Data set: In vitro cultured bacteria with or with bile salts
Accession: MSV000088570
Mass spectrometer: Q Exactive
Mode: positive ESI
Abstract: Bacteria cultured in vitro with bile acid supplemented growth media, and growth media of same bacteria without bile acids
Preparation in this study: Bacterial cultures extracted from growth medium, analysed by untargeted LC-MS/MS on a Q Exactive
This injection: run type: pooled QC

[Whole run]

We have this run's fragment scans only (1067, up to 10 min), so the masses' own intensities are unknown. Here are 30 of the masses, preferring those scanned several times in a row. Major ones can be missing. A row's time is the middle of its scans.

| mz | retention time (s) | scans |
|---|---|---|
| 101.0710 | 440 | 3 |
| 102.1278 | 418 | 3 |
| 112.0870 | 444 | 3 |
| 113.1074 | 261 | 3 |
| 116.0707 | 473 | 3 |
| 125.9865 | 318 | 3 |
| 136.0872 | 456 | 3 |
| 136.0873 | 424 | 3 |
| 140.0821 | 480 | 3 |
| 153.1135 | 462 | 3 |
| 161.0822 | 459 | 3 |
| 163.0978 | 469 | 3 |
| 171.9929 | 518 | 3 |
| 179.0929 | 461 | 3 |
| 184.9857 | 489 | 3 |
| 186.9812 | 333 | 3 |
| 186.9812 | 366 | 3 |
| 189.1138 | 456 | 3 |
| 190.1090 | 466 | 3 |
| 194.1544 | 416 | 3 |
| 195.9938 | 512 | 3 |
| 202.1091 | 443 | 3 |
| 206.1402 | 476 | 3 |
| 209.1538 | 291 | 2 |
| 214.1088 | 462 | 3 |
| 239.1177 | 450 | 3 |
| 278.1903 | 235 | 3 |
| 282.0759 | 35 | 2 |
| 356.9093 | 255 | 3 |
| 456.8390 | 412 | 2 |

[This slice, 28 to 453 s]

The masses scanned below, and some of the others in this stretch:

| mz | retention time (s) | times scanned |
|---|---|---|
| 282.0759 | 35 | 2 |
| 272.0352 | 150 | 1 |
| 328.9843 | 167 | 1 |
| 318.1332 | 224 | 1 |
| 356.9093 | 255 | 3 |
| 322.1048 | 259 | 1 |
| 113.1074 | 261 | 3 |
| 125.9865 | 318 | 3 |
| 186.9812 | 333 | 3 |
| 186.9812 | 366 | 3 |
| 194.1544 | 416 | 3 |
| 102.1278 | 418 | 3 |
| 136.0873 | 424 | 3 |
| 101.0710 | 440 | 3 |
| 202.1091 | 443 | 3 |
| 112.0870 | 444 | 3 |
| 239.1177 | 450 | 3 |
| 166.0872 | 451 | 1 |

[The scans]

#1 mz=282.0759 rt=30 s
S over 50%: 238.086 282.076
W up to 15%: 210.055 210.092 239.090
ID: C16H12NO4+; most likely C16H11NO4 as [M+H]+. No structure assigned.
Fragment ions: 210.055: C13H8NO2+ loss of C3H4O2; 210.092: C14H12NO+ loss of C2O3; 238.086: C15H12NO2+ loss of CO2; 282.076: C16H12NO4+ precursor

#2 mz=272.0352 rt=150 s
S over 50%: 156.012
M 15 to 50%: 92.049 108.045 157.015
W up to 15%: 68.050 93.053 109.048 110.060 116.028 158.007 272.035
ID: [M+H]+ of C9H10N4O2S2, probably sulfamethizole, Cc1nnc(NS(=O)(=O)c2ccc(N)cc2)s1. The selected precursor is its M+1 isotope peak.

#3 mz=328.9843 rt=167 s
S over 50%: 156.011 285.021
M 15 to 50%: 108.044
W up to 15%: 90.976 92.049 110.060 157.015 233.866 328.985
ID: By mass alone: 108.044 C6H6NO+, 92.049 C6H6N+. No confident formula. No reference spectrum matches.

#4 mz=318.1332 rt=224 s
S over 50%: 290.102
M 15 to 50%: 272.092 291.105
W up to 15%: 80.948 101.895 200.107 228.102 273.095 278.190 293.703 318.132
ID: C17H20NO5+; most likely C17H19NO5 as [M+H]+. No structure assigned.
Fragment ions: 200.107: C13H14NO+ loss of C4H6O4; 228.102: C14H14NO2+ loss of C3H6O3; 272.092: C15H14NO4+ loss of C2H6O; 290.102: C15H16NO5+ loss of C2H4; 318.132: C17H20NO5+ precursor

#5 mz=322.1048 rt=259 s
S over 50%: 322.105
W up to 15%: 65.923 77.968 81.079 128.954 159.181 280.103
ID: Composition C17H17NNaO4+; not identified further. This ion alone may not settle the call.

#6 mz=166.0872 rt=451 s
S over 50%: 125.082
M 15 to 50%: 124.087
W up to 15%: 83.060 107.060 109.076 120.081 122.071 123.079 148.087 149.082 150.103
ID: No confident formula. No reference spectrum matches.

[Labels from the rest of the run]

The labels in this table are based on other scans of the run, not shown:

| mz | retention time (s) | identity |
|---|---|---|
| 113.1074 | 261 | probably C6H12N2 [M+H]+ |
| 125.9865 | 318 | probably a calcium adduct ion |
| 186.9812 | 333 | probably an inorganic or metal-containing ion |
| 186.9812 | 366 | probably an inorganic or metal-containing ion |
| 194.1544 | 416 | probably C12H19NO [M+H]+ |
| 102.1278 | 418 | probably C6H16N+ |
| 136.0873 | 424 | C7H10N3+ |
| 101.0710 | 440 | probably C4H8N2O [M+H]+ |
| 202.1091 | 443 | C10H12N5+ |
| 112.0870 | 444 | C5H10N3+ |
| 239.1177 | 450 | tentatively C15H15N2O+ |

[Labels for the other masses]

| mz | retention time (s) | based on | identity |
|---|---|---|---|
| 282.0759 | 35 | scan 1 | probably C16H11NO4 [M+H]+ |
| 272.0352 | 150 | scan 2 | perhaps an isotope peak of C9H11N4O2S2+ |
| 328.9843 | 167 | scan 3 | unknown |
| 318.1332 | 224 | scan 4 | probably C17H19NO5 [M+H]+ |
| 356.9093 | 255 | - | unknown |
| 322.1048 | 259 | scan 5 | probably C17H17NNaO4+ |
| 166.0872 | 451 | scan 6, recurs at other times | unknown (perhaps background, or a peak's tail) |